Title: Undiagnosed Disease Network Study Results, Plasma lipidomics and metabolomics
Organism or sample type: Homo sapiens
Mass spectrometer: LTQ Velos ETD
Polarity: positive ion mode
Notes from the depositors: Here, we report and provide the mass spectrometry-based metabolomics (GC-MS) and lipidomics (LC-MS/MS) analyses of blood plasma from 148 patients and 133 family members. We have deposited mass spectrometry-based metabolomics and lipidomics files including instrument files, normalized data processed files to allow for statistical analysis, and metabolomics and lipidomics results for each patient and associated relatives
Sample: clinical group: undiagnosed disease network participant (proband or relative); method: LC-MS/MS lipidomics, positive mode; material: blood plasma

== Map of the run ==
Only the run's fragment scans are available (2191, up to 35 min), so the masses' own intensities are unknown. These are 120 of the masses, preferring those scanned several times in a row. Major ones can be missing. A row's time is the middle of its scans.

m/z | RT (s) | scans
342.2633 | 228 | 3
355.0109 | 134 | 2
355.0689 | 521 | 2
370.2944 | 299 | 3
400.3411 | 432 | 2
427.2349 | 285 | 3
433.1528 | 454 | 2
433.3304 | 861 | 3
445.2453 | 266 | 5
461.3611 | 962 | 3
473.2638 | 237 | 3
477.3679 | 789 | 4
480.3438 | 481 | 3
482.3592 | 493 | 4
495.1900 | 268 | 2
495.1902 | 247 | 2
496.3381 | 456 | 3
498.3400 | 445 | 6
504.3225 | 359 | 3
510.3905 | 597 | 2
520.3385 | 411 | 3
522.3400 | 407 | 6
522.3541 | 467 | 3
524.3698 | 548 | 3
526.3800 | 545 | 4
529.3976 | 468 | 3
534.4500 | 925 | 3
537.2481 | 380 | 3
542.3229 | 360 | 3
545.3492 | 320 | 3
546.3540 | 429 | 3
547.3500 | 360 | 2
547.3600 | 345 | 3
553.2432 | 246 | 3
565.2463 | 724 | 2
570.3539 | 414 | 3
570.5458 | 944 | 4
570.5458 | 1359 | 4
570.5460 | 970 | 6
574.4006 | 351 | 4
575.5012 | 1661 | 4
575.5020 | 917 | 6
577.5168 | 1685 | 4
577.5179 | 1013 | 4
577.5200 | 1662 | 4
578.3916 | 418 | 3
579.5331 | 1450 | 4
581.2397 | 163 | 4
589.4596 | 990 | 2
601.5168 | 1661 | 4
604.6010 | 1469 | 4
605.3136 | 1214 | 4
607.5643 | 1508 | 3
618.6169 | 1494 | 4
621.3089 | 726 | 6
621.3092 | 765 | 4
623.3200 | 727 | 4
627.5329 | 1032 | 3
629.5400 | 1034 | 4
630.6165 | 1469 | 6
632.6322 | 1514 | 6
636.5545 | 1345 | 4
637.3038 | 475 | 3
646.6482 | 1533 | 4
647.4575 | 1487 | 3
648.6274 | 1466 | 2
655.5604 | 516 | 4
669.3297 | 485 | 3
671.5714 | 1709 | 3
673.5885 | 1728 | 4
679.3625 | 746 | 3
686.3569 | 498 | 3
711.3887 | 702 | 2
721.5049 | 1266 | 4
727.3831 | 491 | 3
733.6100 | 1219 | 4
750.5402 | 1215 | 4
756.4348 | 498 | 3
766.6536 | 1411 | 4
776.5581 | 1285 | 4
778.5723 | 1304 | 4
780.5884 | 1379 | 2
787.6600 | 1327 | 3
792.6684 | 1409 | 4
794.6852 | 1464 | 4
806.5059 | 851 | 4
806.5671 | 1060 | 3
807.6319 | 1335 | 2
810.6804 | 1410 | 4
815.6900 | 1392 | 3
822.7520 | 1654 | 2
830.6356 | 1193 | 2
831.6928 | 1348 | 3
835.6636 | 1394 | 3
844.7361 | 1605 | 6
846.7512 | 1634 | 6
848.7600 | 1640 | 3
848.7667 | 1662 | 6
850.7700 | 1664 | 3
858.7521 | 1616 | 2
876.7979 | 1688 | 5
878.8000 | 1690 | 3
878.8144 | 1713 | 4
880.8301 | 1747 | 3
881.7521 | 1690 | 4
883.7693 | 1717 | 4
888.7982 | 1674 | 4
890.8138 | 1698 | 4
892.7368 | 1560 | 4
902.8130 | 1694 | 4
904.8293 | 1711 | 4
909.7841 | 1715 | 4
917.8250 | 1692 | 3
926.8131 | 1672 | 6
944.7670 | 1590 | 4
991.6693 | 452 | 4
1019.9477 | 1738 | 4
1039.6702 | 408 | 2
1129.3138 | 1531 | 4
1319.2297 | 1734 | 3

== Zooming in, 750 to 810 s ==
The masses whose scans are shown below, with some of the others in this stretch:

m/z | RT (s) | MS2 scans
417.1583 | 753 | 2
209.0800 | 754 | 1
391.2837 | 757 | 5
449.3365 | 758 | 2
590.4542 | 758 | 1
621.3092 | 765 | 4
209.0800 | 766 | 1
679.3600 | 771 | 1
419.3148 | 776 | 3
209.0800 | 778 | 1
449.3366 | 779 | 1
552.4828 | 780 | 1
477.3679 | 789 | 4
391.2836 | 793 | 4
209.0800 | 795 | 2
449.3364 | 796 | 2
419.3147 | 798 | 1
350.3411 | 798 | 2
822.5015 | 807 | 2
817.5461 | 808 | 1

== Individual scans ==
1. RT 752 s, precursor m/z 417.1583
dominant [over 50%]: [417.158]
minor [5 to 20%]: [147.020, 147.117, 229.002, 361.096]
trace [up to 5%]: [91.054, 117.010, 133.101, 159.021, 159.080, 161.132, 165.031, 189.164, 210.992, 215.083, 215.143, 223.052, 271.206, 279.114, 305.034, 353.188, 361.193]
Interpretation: C19H31O6P2+; most likely C19H30O6P2 as [M+H]+. No structure assigned. Confidence 0.81.
Possible structures for C19H30O6P2 [M+H]+ (probability):
- 55% CC(C)(C)c1ccc(OP2OCC3(COP(O)OC3)CO2)c(C(C)(C)C)c1
- 45% other
Assigned peaks:
- 133.101 C10H13+
- 147.020 C5H8O3P+
- 147.117 C11H15+
- 159.021 C6H8O3P+
- 159.080 C11H11O+
- 161.132 C12H17+
- 189.164 C14H21+
- 210.992 C5H9O5P2+
- 215.083 C10H16O3P+
- 215.143 C15H19O+
- 223.052 C11H12O3P+
- 229.002 C5H11O6P2+
- 279.114 C15H20O3P+
- 305.034 C11H15O6P2+
- 361.096 C15H23O6P2+
- 417.158 C19H31O6P2+ precursor

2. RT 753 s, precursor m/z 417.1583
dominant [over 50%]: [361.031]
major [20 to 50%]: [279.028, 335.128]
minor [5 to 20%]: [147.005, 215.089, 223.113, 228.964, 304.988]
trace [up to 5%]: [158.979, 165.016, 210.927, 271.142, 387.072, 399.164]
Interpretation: Ion formula probably C19H31O6P2+. A better scan would help confirm this. Much of the strong signal is not assigned to this ion.

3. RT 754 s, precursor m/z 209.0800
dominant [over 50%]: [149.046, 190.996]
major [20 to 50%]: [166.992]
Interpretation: Likely calcium adduct ion: CaC5H17N2O4+. A better scan would help confirm this. Confidence 0.72.

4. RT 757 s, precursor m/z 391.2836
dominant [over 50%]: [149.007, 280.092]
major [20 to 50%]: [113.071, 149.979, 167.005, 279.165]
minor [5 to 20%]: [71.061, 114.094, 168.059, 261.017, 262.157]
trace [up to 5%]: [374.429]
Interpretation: Ion formula probably C24H39O4+. A better scan would help confirm this. Much of the strong signal is not assigned to this ion.

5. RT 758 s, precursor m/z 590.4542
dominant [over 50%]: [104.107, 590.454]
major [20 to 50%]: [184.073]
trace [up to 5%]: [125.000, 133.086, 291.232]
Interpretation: Tentatively the lipid LPC O-24:2 (C32H64NO6P, [M+H]+). Confidence 0.67.
Assigned peaks:
- 104.107 C5H14NO+
- 184.073 C5H15NO4P+
- 590.454 C32H65NO6P+ precursor

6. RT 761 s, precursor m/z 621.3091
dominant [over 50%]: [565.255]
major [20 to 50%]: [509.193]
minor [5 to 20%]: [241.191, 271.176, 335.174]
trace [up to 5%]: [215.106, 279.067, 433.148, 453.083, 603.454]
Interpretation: Composition C33H51O7P2+; not identified further. A better scan would help confirm this. Much of the strong signal is not assigned to this ion.

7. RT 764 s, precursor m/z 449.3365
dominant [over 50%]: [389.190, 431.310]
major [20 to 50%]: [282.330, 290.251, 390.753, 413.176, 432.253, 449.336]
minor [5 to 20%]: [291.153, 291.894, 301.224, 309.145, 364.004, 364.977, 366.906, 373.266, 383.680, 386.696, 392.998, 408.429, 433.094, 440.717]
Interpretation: Ion formula probably C26H45N2O4+. A better scan would help confirm this. Much of the strong signal is not assigned to this ion.

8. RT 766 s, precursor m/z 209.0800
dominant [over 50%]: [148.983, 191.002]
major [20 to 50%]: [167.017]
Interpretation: Ion formula probably C11H13O4+. Much of the strong signal is not assigned to this ion.

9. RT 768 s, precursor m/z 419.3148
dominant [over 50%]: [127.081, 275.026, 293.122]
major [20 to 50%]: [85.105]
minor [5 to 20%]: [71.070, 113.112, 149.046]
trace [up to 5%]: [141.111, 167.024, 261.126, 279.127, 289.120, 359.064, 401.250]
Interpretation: Composition C26H43O4+; not identified further. A better scan would help confirm this. Much of the strong signal is not assigned to this ion.

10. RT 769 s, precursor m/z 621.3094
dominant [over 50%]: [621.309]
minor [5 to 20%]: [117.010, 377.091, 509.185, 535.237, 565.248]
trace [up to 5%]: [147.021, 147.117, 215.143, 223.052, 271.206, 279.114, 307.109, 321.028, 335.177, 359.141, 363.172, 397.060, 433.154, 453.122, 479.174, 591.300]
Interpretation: C33H51O7P2+; most likely C33H50O7P2 as [M+H]+. No structure assigned. A better scan would help confirm this. Confidence 0.86.
Possible structures for C33H50O7P2 [M+H]+ (probability):
- 29% CC(C)(C)c1ccc(OP2OCC3(CO2)COP(=O)(Oc2ccc(C(C)(C)C)cc2C(C)(C)C)OC3)c(C(C)(C)C)c1
- 3% CC(C)(C)c1ccc(OP2(=O)OCC3(CO2)COP(=O)(c2ccc(C(C)(C)C)cc2C(C)(C)C)OC3)c(C(C)(C)C)c1 (in silico)
- 68% other
Assigned peaks:
- 147.021 C5H8O3P+
- 147.117 C11H15+
- 215.143 C15H19O+
- 223.052 C11H12O3P+
- 271.206 C19H27O+
- 279.114 C15H20O3P+
- 307.109 C16H20O4P+
- 321.028 C11H15O7P2+
- 335.177 C19H28O3P+
- 359.141 C20H24O4P+
- 363.172 C20H28O4P+
- 377.091 C15H23O7P2+
- 397.060 C17H19O7P2+
- 433.154 C19H31O7P2+
- 453.122 C21H27O7P2+
- 479.174 C24H33O6P2+
- 509.185 C25H35O7P2+
- 535.237 C28H41O6P2+
- 565.248 C29H43O7P2+
- 591.300 C32H49O6P2+
- 621.309 C33H51O7P2+ precursor

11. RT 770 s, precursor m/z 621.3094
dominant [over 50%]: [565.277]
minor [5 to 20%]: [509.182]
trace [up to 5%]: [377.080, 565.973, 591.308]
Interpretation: Composition C33H51O7P2+; not identified further. A better scan would help confirm this. Much of the strong signal is not assigned to this ion.

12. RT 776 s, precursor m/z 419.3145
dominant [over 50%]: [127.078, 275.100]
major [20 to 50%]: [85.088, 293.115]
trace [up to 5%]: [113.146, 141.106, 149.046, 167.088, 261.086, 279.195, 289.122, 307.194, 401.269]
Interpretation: Ion formula probably C26H43O4+. A better scan would help confirm this. Much of the strong signal is not assigned to this ion.

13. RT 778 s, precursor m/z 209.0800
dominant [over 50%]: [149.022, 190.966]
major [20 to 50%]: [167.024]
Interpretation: Composition C11H13O4+; not identified further. A better scan would help confirm this. Much of the strong signal is not assigned to this ion.

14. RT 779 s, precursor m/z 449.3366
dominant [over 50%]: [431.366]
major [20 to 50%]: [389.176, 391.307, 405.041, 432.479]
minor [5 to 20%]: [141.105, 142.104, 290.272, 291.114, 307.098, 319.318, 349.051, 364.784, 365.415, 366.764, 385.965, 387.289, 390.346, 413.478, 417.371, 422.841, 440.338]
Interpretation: Ion formula probably C26H45N2O4+. A better scan would help confirm this. Much of the strong signal is not assigned to this ion.

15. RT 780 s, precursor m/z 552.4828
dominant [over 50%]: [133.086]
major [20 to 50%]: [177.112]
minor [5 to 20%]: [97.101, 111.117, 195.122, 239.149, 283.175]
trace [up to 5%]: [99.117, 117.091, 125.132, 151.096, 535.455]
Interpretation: Tentatively CCCCCCCCCCCCCCCCCCOCCOCCOCCOCCOCCOCCO or a related isomer (C30H62O7, [M+NH4]+). Confidence 0.56. Class: Organooxygen compounds.
Assigned peaks:
- 97.101 C7H13+
- 111.117 C8H15+
- 117.091 C6H13O2+
- 195.122 C8H19O5+
- 239.149 C10H23O6+
- 283.175 C12H27O7+

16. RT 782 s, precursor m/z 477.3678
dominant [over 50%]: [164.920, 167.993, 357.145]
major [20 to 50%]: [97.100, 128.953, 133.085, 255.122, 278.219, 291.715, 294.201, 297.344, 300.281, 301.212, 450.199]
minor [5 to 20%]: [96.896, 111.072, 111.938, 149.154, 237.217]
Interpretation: Ion formula probably C28H49N2O4+. A better scan would help confirm this.

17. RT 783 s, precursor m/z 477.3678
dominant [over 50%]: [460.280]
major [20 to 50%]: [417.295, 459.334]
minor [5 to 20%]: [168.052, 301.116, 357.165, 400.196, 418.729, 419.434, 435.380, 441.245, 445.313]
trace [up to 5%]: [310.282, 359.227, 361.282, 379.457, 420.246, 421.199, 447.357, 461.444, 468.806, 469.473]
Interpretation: Ion formula probably C28H49N2O4+. A better scan would help confirm this. Much of the strong signal is not assigned to this ion.

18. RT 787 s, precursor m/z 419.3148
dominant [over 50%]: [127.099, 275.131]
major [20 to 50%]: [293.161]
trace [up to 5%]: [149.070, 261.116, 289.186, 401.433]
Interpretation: Composition C26H43O4+; not identified further. A better scan would help confirm this. Much of the strong signal is not assigned to this ion.

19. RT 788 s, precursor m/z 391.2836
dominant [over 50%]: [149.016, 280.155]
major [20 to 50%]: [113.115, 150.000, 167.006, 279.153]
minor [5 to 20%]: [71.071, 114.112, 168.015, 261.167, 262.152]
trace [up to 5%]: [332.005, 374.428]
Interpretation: Ion formula probably C24H39O4+. A better scan would help confirm this. Much of the strong signal is not assigned to this ion.

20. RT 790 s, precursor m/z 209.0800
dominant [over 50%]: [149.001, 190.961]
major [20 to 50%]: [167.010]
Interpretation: Ion formula probably C11H13O4+. Much of the strong signal is not assigned to this ion.

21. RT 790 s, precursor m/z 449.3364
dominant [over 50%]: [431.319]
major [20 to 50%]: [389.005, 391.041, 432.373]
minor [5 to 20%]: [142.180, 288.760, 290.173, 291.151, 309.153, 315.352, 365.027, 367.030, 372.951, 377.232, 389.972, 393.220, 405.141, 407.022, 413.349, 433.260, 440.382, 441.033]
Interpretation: Ion formula probably C26H45N2O4+. A better scan would help confirm this.

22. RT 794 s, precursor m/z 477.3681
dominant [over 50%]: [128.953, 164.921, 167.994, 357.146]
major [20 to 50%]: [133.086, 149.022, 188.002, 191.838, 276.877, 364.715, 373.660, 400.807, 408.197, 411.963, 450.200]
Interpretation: Ion formula probably C28H49N2O4+. A better scan would help confirm this.

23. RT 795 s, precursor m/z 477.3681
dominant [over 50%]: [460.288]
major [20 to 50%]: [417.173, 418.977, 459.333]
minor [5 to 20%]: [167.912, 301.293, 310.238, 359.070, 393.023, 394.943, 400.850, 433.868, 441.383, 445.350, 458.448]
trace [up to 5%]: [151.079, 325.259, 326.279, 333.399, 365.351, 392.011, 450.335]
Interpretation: Ion formula probably C28H49N2O4+. A better scan would help confirm this. Much of the strong signal is not assigned to this ion.

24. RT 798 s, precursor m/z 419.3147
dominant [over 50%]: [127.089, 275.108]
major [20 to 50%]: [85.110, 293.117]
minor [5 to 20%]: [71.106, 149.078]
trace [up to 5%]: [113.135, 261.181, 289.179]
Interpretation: Composition C26H43O4+; not identified further. A better scan would help confirm this. Much of the strong signal is not assigned to this ion.

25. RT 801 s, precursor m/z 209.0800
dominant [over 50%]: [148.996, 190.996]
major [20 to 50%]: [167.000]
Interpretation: Ion formula probably C11H13O4+. A better scan would help confirm this. Much of the strong signal is not assigned to this ion.

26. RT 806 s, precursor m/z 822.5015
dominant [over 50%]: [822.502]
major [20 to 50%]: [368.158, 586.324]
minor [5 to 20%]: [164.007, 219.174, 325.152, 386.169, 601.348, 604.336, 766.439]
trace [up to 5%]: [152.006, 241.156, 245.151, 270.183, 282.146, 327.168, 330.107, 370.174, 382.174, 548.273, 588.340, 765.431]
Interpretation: C48H69N3NaO7+; most likely C48H69N3O7 as [M+Na]+. No structure assigned. Confidence 0.89.
Possible structures for C48H69N3O7 [M+Na]+ (probability):
- 7% CC(C)(C)c1cc(Cn2c(=O)n(Cc3cc(C(C)(C)C)c(O)c(C(C)(C)C)c3)c(=O)n(Cc3cc(C(C)(C)C)c(O)c(C(C)(C)CO)c3)c2=O)cc(C(C)(C)C)c1O (in silico)
- 4% CC(C)(C)c1cc(Cn2c(=O)n(Cc3cc(C(C)(C)C)c(O)c(C(C)(C)C)c3)c(=O)n(C(O)c3cc(C(C)(C)C)c(O)c(C(C)(C)C)c3)c2=O)cc(C(C)(C)C)c1O (in silico)
- 4% CC(C)(C)c1cc(Cn2c(=O)n(Cc3cc(C(C)(C)C)c(O)c(C(C)(C)C)c3)c(=O)n(Cc3cc(C(C)(C)C)c(O)c(C(C)(C)C)c3O)c2=O)cc(C(C)(C)C)c1O (in silico)
- 85% other
Assigned peaks:
- 164.007 C4H3N3NaO3+
- 219.174 C15H23O+
- 241.156 C15H22NaO+
- 245.151 C14H22NaO2+
- 270.183 C16H25NNaO+
- 282.146 C16H21NNaO2+
- 325.152 C17H22N2NaO3+
- 368.158 C18H23N3NaO4+
- 370.174 C18H25N3NaO4+
- 382.174 C19H25N3NaO4+
- 601.348 C36H50NaO6+
- 766.439 C44H61N3NaO7+
- 822.502 C48H69N3NaO7+ precursor

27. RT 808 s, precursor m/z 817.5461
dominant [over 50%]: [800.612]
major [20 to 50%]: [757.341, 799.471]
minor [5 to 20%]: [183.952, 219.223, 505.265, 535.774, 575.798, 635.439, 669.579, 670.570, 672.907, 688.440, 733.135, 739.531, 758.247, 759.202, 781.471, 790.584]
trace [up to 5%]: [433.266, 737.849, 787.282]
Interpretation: Elutes with scan 26, and the two masses fit one molecule, C48H69N3O7, as [M+Na]+ there and [M+NH4]+ here. That would make the ion C48H73N4O7+.

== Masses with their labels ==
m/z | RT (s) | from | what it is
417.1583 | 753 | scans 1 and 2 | probably C19H30O6P2 [M+H]+
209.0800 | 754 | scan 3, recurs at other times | probably a calcium adduct ion (perhaps background, or a peak's tail)
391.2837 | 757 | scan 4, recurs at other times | tentatively C24H39O4+ (the spectrum may be mixed) (perhaps background, or a peak's tail)
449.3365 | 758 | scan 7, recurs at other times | tentatively C26H45N2O4+ (the spectrum may be mixed) (perhaps background, or a peak's tail)
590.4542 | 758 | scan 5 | tentatively LPC O-24:2, C32H64NO6P [M+H]+
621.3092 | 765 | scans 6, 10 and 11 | probably C33H50O7P2 [M+H]+
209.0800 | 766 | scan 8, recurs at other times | tentatively C11H13O4+ (the spectrum may be mixed) (perhaps background, or a peak's tail)
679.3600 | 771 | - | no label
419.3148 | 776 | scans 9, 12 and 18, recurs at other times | probably C26H43O4+ (the spectrum may be mixed) (perhaps background, or a peak's tail)
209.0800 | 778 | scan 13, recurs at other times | probably C11H13O4+ (the spectrum may be mixed) (perhaps background, or a peak's tail)
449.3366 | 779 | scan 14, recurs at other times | tentatively C26H45N2O4+ (the spectrum may be mixed) (perhaps background, or a peak's tail)
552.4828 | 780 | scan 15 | tentatively CCCCCCCCCCCCCCCCCCOCCOCCOCCOCCOCCOCCO or an isomer, C30H62O7 [M+NH4]+, usually a lab contaminant
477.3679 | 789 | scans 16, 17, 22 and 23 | tentatively C28H49N2O4+
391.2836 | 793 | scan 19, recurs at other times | tentatively C24H39O4+ (the spectrum may be mixed) (perhaps background, or a peak's tail)
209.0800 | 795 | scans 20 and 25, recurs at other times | tentatively C11H13O4+ (the spectrum may be mixed) (perhaps background, or a peak's tail)
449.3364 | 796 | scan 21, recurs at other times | tentatively C26H45N2O4+ (perhaps background, or a peak's tail)
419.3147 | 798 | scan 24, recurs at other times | probably C26H43O4+ (the spectrum may be mixed) (perhaps background, or a peak's tail)
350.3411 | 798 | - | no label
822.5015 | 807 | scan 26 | probably C48H69N3O7 [M+Na]+
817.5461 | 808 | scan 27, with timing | probably [M+NH4]+ of the molecule that gives 822.5015 (C48H69N3O7)

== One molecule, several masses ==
- At 807 s, 2 masses probably come from one molecule, C48H69N3O7: 822.5015 [M+Na]+ and 817.5461 [M+NH4]+.